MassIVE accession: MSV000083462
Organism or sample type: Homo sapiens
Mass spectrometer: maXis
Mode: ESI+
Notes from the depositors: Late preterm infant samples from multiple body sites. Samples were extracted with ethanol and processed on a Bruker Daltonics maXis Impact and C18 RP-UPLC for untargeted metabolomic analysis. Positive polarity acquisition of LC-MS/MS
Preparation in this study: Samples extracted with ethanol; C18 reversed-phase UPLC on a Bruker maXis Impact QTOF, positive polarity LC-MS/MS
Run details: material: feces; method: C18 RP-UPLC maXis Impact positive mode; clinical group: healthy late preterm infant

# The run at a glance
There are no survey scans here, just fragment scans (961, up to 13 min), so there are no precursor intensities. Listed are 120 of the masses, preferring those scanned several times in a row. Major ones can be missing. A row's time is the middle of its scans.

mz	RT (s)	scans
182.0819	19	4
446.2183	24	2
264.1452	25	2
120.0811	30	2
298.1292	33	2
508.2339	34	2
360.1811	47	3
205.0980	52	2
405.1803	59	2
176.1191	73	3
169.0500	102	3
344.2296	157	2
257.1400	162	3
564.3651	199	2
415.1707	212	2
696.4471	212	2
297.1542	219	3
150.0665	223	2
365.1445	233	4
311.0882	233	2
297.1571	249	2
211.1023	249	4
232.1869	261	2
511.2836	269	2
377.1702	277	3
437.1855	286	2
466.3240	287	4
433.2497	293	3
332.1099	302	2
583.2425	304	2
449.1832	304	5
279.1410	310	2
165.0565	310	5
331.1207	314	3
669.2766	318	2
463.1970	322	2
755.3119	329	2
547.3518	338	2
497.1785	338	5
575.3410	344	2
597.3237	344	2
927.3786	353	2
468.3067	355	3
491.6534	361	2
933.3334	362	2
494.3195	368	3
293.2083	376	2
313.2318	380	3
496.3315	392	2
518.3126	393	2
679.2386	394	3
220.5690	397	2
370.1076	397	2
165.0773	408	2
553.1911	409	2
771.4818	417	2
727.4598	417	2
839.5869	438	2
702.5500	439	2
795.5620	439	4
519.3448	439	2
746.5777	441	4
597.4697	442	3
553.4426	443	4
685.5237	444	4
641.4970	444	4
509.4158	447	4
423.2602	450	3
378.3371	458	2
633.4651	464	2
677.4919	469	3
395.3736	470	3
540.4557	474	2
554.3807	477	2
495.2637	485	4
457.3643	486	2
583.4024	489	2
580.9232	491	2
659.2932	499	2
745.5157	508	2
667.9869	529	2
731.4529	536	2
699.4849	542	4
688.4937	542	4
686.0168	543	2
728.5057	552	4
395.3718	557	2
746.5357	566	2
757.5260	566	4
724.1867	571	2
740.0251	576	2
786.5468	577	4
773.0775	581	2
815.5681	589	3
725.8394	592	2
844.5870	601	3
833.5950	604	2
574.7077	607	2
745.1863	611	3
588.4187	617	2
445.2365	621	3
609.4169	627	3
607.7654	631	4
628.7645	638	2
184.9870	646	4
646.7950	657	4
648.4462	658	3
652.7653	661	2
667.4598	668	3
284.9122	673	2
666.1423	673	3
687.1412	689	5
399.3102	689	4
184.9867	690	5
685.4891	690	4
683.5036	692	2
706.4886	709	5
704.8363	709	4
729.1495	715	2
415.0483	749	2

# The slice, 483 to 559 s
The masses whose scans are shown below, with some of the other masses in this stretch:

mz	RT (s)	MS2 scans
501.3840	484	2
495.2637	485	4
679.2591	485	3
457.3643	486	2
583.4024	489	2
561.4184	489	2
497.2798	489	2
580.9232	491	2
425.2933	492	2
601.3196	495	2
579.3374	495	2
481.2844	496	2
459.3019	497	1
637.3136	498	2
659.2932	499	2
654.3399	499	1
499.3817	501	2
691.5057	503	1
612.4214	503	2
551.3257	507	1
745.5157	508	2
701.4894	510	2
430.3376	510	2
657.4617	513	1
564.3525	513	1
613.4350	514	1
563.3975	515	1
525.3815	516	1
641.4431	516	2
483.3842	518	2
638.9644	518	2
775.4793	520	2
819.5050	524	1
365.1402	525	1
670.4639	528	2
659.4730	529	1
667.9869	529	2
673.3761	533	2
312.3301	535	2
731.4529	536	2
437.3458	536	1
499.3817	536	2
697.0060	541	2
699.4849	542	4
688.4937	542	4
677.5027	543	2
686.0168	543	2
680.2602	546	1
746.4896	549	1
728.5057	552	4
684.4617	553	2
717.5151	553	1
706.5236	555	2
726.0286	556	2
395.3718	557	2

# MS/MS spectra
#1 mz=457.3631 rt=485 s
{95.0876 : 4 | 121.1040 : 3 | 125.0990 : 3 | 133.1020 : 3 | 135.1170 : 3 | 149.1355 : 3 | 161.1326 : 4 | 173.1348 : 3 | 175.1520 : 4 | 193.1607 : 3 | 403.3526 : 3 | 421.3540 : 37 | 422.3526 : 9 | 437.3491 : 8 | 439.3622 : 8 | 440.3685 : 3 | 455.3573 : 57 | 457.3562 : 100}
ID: Small ions: 161.1326 C12H17+, 133.1020 C10H13+. No formula scored well. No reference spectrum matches.

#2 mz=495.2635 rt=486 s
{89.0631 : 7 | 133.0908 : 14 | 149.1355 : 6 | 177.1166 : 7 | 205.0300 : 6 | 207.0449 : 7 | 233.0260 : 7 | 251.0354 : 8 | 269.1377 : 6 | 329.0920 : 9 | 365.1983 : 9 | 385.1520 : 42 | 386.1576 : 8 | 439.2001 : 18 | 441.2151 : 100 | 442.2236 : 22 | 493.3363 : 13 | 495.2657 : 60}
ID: Best ion formula, uncertain: C30H40O4P+. This scan alone may not settle the call.

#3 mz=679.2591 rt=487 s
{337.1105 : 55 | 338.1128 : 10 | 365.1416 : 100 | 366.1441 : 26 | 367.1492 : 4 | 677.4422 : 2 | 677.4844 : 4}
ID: Formula candidates: C33H43O15+ 0.36; C31H44NaO15+ 0.16. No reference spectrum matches.

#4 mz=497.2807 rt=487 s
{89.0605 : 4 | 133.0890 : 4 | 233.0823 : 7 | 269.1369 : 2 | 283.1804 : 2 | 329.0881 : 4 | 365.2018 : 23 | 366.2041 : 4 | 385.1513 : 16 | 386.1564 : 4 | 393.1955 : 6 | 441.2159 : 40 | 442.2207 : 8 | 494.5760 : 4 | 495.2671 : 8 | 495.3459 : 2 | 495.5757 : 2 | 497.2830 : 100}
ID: Tentatively bis(2,4-ditert-butylphenyl) hydrogen phosphate, CC(C)(C)c1ccc(OP(=O)(O)Oc2ccc(C(C)(C)C)cc2C(C)(C)C)c(C(C)(C)C)c1 (C28H43O4P, [M+Na]+). Estimated probability 0.54. Class: Organic phosphoric acids and derivatives. This ion alone may not settle the call.
Fragment ions:
  m/z 497.2830 C28H43NaO4P+ precursor
  m/z 441.2159 C24H35NaO4P+ (loss of C4H8)

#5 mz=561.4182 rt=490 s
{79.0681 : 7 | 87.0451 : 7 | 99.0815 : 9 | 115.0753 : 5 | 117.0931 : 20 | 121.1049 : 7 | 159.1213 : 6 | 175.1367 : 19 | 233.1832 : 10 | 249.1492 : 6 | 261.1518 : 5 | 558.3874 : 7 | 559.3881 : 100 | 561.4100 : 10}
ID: Small ions: 99.0815 C6H11O+, 87.0451 C4H7O2+. No formula scored well. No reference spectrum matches.

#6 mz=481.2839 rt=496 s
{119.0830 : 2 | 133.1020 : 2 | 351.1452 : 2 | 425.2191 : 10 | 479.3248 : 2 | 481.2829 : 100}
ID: Best ion formula, uncertain: C32H37N2O2+. This scan alone may not settle the call.

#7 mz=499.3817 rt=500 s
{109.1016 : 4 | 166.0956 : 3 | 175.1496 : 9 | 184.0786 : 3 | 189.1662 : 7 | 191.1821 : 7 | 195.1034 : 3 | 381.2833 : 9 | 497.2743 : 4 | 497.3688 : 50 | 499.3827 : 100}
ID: Best ion formula, uncertain: C32H51O4+. This scan alone may not settle the call.

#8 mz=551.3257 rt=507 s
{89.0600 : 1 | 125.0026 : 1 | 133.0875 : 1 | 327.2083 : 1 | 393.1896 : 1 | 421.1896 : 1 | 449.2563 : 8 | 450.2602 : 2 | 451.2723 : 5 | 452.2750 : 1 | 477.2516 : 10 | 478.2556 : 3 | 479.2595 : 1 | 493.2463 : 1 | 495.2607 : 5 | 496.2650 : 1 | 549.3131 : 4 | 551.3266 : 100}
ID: Best ion formula, uncertain: C33H44FN2O4+. This scan alone may not settle the call.

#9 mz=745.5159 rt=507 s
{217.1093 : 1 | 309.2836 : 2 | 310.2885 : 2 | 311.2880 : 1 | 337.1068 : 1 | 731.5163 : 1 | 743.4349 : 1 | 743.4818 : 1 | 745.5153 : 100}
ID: Best ion formula, uncertain: C38H74NaO12+. This ion alone may not settle the call.

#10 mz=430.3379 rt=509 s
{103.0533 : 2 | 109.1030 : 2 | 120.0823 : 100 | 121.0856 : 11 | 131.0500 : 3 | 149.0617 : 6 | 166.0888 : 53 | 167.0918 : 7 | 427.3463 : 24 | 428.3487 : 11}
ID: Small ions: 120.0823 C8H10N+. Possible markers: 120.0823 (phenylalanine immonium). Formula candidates: C24H48NO3S+ 0.17. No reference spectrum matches.

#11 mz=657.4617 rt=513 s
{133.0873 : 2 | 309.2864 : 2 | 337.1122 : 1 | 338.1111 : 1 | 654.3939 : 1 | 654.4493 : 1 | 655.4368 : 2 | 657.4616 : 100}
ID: Best ion formula, uncertain: C34H66NaO10+. This scan alone may not settle the call.

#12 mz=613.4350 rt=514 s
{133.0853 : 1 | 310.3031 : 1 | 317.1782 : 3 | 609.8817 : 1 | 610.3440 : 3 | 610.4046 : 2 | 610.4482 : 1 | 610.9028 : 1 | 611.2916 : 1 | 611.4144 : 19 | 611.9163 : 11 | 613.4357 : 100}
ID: Best ion formula, uncertain: C32H62NaO9+. This ion alone may not settle the call.

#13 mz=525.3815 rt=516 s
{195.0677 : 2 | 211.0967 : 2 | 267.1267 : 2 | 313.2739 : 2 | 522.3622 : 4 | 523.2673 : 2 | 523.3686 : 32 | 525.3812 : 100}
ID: Best ion formula, uncertain: C28H54NaO7+. This scan alone may not settle the call.

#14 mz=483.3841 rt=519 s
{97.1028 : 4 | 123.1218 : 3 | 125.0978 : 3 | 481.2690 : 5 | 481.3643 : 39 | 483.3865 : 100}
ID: Best ion formula, uncertain: C30H52NaO3+. This scan alone may not settle the call.

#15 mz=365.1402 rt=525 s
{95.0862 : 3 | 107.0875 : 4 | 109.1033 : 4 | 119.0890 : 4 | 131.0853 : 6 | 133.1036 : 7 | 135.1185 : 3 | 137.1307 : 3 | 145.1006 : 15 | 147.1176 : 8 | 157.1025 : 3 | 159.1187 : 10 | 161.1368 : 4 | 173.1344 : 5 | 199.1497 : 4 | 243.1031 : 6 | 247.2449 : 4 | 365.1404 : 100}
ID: Best ion formula, uncertain: C22H21O5+.

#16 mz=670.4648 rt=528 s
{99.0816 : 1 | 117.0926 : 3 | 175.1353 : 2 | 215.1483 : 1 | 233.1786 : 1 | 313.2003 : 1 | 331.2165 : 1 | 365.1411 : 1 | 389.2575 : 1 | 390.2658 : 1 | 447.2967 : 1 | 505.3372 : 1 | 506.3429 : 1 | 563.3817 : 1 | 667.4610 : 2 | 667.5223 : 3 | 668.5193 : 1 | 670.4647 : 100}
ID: Small ions: 117.0926 C6H13O2+, 99.0816 C6H11O+. No formula scored well. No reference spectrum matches.

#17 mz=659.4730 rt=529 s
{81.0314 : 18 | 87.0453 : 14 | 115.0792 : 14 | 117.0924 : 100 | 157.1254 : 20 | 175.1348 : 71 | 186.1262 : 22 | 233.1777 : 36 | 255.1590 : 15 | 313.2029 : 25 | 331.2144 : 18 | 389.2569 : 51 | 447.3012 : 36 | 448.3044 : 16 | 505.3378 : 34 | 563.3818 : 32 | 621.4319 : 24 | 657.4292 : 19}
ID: Small ions: 117.0924 C6H13O2+, 87.0453 C4H7O2+. No formula scored well. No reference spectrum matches.

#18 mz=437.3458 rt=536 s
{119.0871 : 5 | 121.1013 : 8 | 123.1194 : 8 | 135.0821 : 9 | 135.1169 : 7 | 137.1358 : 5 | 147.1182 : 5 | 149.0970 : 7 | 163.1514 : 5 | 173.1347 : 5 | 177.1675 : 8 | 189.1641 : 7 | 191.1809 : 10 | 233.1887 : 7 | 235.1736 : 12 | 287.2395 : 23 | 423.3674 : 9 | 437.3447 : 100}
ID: The ion is C30H45O2+. This scan alone may not settle the call. Estimated probability 0.98.
Fragment ions:
  m/z 437.3447 C30H45O2+ precursor
  m/z 287.2395 C20H31O+
  m/z 233.1887 C16H25O+
  m/z 191.1809 C14H23+
  m/z 189.1641 C14H21+
  m/z 149.0970 C10H13O+
  m/z 147.1182 C11H15+
  m/z 135.1169 C10H15+
  m/z 135.0821 C9H11O+
  m/z 121.1013 C9H13+
  m/z 119.0871 C9H11+
Structure candidates for C30H44O2 [M+H]+, most likely first:
  CC1CCC2(C)CCC3(C)C(=CC(=O)C4C5(C)C=CC(=O)C(C)(C)C5CCC43C)C2C1C (in silico): 0.08
  CC1(C)CCC2(C)CCC3(C)C(=CC(=O)C4C5(C)C=CC(=O)C(C)(C)C5CCC43C)C2C1 (in silico): 0.05
  none of these: 0.87

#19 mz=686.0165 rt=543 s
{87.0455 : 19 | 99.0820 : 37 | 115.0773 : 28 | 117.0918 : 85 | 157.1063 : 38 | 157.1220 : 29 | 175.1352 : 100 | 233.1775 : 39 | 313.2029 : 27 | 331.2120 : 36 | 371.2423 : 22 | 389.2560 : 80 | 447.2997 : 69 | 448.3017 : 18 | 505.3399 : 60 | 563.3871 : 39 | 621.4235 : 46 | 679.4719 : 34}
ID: Small ions: 99.0820 C6H11O+, 87.0455 C4H7O2+. No formula scored well. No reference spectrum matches.

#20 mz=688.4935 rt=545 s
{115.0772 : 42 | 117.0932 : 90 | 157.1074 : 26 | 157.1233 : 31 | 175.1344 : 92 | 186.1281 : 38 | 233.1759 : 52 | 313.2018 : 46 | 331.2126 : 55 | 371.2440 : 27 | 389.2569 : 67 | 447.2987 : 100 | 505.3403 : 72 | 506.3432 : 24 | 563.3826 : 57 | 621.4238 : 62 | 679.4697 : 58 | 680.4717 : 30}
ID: No formula scored well. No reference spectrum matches.

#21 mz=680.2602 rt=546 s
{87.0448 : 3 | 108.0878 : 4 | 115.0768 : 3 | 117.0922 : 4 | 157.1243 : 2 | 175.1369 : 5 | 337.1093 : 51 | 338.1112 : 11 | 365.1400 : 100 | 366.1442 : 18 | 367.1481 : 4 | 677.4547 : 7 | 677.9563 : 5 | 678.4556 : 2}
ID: Formula candidates: C32H42NO15+ 0.10. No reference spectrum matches.

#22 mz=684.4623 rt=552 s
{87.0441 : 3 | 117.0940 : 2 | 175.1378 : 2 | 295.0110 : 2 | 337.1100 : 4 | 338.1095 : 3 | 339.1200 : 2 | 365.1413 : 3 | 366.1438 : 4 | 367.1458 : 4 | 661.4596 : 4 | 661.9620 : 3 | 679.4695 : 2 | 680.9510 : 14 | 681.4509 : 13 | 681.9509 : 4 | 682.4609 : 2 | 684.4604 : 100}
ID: Small ions: 87.0441 C4H7O2+. No formula scored well. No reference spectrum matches.

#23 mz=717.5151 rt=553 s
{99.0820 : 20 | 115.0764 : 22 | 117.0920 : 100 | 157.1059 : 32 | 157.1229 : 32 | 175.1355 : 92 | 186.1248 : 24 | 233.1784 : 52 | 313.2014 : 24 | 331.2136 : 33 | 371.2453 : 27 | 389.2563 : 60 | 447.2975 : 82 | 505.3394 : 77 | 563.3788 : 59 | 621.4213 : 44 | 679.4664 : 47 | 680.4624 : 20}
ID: Small ions: 99.0820 C6H11O+. No formula scored well. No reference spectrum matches.

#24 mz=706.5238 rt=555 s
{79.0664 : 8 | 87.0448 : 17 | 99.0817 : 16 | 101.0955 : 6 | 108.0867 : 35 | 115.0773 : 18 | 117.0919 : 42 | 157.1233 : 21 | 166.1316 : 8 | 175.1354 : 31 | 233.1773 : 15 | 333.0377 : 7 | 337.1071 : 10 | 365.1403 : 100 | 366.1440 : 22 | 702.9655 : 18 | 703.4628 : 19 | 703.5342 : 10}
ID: Small ions: 99.0817 C6H11O+, 87.0448 C4H7O2+. No formula scored well. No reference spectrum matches.

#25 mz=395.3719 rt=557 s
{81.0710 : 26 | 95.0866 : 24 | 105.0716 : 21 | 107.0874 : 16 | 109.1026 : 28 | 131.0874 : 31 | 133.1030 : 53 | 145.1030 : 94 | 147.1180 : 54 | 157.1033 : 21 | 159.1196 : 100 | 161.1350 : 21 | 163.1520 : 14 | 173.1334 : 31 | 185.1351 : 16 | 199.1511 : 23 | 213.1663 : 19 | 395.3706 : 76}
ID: Best ion formula, uncertain: C29H47+. This scan alone may not settle the call. Some main peaks are unassigned, so the spectrum may be mixed.

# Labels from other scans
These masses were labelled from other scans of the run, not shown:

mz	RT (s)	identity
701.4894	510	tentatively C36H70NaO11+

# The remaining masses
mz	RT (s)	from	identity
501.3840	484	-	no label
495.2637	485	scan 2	tentatively C30H40O4P+
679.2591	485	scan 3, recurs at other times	no label (perhaps background, or a peak's tail)
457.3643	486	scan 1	no label
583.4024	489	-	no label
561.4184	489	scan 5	no label
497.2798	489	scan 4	tentatively bis(2,4-ditert-butylphenyl) hydrogen phosphate, C28H43O4P [M+Na]+, usually a lab contaminant
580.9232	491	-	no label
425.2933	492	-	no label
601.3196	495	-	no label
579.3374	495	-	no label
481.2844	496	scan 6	tentatively C32H37N2O2+
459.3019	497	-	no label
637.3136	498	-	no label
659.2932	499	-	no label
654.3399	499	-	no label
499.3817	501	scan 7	tentatively C32H51O4+
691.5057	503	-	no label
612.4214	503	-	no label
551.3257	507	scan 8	tentatively C33H44FN2O4+
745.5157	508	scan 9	tentatively C38H74NaO12+
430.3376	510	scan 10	no label
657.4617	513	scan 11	tentatively C34H66NaO10+
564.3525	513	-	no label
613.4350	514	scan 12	tentatively C32H62NaO9+
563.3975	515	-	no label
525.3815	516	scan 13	tentatively C28H54NaO7+
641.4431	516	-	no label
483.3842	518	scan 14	tentatively C30H52NaO3+
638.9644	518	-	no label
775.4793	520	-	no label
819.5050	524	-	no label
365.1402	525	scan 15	tentatively C22H21O5+
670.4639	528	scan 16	no label
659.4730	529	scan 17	no label
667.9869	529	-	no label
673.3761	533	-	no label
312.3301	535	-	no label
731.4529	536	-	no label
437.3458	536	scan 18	probably C30H45O2+
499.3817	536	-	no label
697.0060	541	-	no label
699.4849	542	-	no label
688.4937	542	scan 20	no label
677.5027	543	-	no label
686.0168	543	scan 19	no label
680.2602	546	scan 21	no label
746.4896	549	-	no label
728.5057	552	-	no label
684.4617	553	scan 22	no label
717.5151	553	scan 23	no label
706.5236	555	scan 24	no label
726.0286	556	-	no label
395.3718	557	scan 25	tentatively C29H47+ (the spectrum may be mixed)